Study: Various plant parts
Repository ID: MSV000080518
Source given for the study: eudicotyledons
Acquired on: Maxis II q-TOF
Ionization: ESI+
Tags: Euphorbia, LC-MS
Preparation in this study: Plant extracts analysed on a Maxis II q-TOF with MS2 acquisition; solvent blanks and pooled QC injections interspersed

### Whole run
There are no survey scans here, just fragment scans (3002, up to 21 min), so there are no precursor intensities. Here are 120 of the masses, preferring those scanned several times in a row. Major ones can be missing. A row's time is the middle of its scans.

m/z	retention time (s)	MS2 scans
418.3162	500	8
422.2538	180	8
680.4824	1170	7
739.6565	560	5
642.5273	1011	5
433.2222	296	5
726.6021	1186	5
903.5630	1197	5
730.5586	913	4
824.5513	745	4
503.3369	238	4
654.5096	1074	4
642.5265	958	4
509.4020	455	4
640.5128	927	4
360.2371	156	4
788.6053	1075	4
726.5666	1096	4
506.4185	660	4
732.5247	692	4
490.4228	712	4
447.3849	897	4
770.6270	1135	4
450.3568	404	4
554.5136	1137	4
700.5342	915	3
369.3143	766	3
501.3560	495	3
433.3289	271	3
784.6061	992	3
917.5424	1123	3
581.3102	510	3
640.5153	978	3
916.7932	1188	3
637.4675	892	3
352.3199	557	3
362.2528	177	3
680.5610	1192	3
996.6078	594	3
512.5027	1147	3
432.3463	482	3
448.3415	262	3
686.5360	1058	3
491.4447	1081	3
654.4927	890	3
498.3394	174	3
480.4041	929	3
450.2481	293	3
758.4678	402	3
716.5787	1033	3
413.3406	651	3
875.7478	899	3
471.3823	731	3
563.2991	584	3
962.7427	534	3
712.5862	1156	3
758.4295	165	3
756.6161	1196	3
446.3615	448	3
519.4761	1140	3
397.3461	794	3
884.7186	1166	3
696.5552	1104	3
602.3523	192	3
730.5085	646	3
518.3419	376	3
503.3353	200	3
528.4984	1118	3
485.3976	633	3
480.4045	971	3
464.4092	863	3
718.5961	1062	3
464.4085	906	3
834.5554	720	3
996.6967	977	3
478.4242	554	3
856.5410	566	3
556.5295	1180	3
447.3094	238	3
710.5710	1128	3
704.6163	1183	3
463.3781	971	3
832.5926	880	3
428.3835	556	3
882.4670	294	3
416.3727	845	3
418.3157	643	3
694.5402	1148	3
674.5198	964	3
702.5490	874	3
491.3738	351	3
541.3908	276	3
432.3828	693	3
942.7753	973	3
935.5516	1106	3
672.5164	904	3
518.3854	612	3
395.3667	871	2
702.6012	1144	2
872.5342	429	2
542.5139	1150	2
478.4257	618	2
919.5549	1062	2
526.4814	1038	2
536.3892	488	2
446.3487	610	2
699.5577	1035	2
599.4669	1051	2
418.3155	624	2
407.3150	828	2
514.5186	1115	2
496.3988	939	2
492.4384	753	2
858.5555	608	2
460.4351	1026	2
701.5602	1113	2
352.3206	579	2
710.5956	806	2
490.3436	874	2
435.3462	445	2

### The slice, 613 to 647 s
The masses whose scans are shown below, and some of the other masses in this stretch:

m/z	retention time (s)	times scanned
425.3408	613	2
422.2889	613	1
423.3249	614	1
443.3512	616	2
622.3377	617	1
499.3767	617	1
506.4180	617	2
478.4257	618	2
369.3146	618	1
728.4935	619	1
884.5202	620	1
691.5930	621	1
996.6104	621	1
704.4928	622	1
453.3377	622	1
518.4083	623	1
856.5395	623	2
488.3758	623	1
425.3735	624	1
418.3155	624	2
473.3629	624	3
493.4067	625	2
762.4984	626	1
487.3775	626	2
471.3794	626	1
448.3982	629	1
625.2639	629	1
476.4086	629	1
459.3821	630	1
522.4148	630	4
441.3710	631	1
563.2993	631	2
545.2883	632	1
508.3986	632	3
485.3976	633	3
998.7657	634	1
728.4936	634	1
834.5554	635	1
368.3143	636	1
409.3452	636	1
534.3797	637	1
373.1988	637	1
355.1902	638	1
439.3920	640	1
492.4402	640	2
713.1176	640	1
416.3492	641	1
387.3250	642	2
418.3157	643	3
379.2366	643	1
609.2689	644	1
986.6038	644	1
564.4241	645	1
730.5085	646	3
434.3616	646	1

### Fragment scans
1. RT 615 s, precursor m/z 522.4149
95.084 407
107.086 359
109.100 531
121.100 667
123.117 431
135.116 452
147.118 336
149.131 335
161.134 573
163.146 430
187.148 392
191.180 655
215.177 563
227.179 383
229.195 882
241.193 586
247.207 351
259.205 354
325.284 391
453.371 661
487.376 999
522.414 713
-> Likely formula C31H52O5 ([M+NH4]+, ion C31H56NO5+). Confidence 0.97.

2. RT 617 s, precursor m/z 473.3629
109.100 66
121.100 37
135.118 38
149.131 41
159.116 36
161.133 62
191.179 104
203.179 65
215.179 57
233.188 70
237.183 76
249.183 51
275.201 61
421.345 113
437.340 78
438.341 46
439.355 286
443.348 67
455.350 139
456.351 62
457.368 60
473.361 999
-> Composition C30H49O4+; not identified further. Confidence 1.00.

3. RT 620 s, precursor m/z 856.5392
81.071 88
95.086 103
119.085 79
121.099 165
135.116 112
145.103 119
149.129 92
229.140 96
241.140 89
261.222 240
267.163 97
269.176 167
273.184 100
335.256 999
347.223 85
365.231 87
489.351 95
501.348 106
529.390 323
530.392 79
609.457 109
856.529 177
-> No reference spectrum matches. No confident formula. Small ions: 95.086 C7H11+, 81.071 C6H9+.

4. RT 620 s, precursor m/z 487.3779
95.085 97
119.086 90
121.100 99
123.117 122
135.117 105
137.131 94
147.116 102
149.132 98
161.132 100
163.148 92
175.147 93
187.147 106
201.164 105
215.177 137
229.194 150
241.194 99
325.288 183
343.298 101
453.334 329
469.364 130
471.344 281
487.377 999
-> Composition C31H51O4+; not identified further. Confidence 1.00.

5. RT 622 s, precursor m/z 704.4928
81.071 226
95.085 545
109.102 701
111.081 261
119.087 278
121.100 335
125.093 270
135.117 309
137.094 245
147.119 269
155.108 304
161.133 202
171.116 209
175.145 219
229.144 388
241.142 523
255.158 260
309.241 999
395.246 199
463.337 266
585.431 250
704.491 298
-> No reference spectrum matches. No confident formula. Small ions: 109.102 C8H13+, 81.071 C6H9+.

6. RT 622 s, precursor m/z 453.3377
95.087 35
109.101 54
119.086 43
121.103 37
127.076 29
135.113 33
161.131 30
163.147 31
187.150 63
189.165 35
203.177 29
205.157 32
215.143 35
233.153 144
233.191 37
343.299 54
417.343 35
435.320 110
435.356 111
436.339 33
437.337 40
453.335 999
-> Ion formula probably C30H45O3+. Confidence 0.54.

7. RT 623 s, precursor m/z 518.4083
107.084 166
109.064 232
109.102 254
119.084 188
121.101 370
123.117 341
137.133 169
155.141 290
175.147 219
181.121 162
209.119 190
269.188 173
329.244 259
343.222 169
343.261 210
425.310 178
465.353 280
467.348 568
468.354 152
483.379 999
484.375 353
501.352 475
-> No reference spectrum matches. No confident formula. Small ions: 137.133 C10H17+, 109.102 C8H13+.

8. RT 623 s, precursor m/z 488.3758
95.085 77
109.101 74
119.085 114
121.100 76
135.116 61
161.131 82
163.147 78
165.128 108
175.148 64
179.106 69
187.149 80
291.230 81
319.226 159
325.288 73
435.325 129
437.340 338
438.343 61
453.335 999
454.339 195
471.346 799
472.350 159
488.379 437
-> Likely formula C30H46O4 ([M+NH4]+, ion C30H50NO4+). Confidence 0.94.

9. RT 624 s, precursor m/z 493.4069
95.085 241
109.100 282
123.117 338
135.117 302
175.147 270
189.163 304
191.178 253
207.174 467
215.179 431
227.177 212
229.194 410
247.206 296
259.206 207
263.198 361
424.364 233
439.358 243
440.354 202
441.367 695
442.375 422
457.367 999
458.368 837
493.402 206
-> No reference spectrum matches. No confident formula. Mass differences fit H2O + NH3 to 458.368.

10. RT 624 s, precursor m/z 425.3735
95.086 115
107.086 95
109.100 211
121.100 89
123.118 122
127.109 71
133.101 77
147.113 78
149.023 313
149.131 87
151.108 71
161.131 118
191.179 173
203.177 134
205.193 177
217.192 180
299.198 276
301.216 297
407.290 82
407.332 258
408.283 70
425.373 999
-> Composition C30H49O+; not identified further. A better scan would help confirm this.

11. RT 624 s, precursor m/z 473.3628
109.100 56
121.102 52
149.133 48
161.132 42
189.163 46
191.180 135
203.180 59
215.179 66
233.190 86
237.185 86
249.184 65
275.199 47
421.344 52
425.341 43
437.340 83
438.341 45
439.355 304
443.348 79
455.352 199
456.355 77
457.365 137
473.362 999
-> Composition C30H49O4+; not identified further. A better scan would help confirm this. Confidence 0.97.

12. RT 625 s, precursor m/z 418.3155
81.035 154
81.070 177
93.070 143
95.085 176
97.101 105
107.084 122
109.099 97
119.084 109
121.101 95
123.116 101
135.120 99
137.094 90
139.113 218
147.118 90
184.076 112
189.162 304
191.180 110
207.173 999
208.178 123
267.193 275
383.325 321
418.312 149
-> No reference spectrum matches. No confident formula. Small ions: 97.101 C7H13+, 93.070 C7H9+, 81.070 C6H9+.

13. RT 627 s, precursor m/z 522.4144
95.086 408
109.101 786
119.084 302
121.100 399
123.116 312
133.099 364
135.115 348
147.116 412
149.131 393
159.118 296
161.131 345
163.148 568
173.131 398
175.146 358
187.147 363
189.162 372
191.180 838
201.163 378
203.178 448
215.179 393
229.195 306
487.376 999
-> Likely formula C31H52O5 ([M+NH4]+, ion C31H56NO5+). Confidence 0.98.

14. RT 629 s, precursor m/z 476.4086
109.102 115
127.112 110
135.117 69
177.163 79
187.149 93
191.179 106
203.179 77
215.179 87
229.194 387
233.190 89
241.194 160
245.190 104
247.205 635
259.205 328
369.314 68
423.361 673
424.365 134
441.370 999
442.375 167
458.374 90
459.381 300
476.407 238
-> Composition C30H54NO3+; not identified further. Confidence 1.00.

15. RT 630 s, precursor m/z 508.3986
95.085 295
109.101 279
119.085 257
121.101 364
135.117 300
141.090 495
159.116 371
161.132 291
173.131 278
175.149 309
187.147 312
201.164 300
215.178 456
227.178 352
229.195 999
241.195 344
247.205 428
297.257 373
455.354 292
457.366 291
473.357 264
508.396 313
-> Likely formula C30H50O5 ([M+NH4]+, ion C30H54NO5+). Confidence 0.95.

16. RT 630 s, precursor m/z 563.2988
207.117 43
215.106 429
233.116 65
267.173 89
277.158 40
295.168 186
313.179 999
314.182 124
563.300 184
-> Ion formula probably C34H43O7+. Confidence 0.72.

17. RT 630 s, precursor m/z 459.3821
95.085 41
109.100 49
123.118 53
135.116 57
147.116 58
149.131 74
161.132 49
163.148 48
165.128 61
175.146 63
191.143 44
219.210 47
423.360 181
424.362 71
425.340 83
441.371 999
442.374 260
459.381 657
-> Composition C30H51O3+; not identified further. Confidence 1.00.

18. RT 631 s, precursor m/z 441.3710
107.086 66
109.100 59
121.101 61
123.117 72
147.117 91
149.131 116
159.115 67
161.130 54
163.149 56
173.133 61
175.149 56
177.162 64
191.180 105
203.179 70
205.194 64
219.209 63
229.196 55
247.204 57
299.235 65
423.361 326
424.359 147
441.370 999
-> Composition C30H49O2+; not identified further. Confidence 1.00.

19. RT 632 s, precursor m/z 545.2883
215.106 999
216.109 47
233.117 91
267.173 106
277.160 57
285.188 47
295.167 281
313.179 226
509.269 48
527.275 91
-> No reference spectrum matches. Tentative formulas, best first: C26H45N2O8S+ 0.45; C29H41N2O8+ 0.31; C32H42NaO6+ 0.17.

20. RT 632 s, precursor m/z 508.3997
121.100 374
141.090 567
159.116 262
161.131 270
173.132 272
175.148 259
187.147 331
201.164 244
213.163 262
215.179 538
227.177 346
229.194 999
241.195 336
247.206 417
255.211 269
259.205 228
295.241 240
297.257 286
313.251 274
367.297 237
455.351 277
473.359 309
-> Likely formula C30H50O5 ([M+NH4]+, ion C30H54NO5+). Confidence 0.95.

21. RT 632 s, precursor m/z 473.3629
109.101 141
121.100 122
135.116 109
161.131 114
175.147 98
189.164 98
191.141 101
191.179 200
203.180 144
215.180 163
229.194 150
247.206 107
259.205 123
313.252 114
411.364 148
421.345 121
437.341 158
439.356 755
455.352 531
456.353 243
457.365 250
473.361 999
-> Ion formula probably C30H49O4+. A better scan would help confirm this. Confidence 0.89.

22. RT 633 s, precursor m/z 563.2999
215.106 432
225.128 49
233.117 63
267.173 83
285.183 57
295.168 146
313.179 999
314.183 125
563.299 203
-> Ion formula probably C34H43O7+. Confidence 0.72.

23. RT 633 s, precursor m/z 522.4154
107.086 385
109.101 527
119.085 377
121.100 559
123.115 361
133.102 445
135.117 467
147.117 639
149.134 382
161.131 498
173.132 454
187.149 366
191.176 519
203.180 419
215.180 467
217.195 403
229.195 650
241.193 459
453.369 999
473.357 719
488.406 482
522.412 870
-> Likely formula C31H52O5 ([M+NH4]+, ion C31H56NO5+). Confidence 0.94.

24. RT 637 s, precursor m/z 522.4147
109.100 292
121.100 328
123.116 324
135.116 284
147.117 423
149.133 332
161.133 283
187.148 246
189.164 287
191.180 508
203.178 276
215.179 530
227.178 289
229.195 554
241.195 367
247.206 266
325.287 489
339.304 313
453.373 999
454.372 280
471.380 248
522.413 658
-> Composition C31H56NO5+; not identified further. Confidence 0.98.

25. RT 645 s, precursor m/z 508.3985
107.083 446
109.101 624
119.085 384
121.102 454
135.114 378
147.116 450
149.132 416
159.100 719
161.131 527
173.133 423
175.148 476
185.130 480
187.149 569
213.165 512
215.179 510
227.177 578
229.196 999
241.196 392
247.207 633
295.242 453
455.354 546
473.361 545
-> Composition C30H54NO5+; not identified further. Confidence 0.97.

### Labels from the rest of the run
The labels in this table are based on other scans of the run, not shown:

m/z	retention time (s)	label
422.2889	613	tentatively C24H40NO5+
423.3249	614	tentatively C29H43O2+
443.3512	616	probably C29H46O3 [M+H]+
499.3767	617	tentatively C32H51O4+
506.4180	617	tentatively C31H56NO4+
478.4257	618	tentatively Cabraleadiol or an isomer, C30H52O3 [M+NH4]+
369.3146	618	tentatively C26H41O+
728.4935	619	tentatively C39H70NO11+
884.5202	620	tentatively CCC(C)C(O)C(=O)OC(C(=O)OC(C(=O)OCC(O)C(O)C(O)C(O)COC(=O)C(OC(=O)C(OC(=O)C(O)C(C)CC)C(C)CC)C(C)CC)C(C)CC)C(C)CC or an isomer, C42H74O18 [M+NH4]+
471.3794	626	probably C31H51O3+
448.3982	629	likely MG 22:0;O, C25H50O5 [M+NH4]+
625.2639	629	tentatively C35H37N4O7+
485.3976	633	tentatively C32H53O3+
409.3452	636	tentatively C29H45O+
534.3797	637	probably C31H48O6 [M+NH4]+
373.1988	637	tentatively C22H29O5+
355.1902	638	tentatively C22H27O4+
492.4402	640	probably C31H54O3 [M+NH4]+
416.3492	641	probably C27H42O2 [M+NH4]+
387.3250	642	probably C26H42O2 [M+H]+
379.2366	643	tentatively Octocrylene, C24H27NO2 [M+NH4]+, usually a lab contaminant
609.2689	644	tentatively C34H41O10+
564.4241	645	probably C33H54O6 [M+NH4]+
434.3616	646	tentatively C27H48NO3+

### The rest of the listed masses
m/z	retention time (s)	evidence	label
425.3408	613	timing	probably [M+H-H2O]+ of the molecule that gives 443.3512 (C29H46O3)
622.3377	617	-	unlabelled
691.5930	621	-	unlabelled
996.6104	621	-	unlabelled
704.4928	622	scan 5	unlabelled
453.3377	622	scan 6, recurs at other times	tentatively C30H45O3+ (perhaps background, or a peak's tail)
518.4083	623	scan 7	unlabelled
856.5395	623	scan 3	unlabelled
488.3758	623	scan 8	probably C30H46O4 [M+NH4]+
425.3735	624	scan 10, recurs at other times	probably C30H49O+ (perhaps background, or a peak's tail)
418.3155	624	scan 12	unlabelled
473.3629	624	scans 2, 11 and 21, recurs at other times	C30H49O4+ (perhaps background, or a peak's tail)
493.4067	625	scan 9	unlabelled
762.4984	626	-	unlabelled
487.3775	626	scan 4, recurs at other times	C31H51O4+ (perhaps background, or a peak's tail)
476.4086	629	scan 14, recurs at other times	C30H54NO3+ (perhaps background, or a peak's tail)
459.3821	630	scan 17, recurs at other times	C30H51O3+ (perhaps background, or a peak's tail)
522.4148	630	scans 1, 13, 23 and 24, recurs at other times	probably C31H52O5 [M+NH4]+ (perhaps background, or a peak's tail)
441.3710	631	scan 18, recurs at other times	C30H49O2+ (perhaps background, or a peak's tail)
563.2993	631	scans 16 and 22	tentatively C34H43O7+
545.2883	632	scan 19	unlabelled
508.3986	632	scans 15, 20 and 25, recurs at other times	probably C30H50O5 [M+NH4]+ (perhaps background, or a peak's tail)
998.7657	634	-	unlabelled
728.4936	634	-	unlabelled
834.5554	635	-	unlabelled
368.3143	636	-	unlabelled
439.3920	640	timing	probably [M+H-2H2O]+ of the molecule that gives 492.4402 (C31H54O3)
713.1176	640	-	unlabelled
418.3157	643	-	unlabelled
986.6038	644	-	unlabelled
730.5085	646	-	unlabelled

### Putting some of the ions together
- At 616 s, 2 masses probably come from one molecule, C29H46O3: 443.3512 [M+H]+ and 425.3408 [M+H-H2O]+.
- At 640 s, 2 masses probably come from one molecule, C31H54O3: 492.4402 [M+NH4]+ and 439.3920 [M+H-2H2O]+.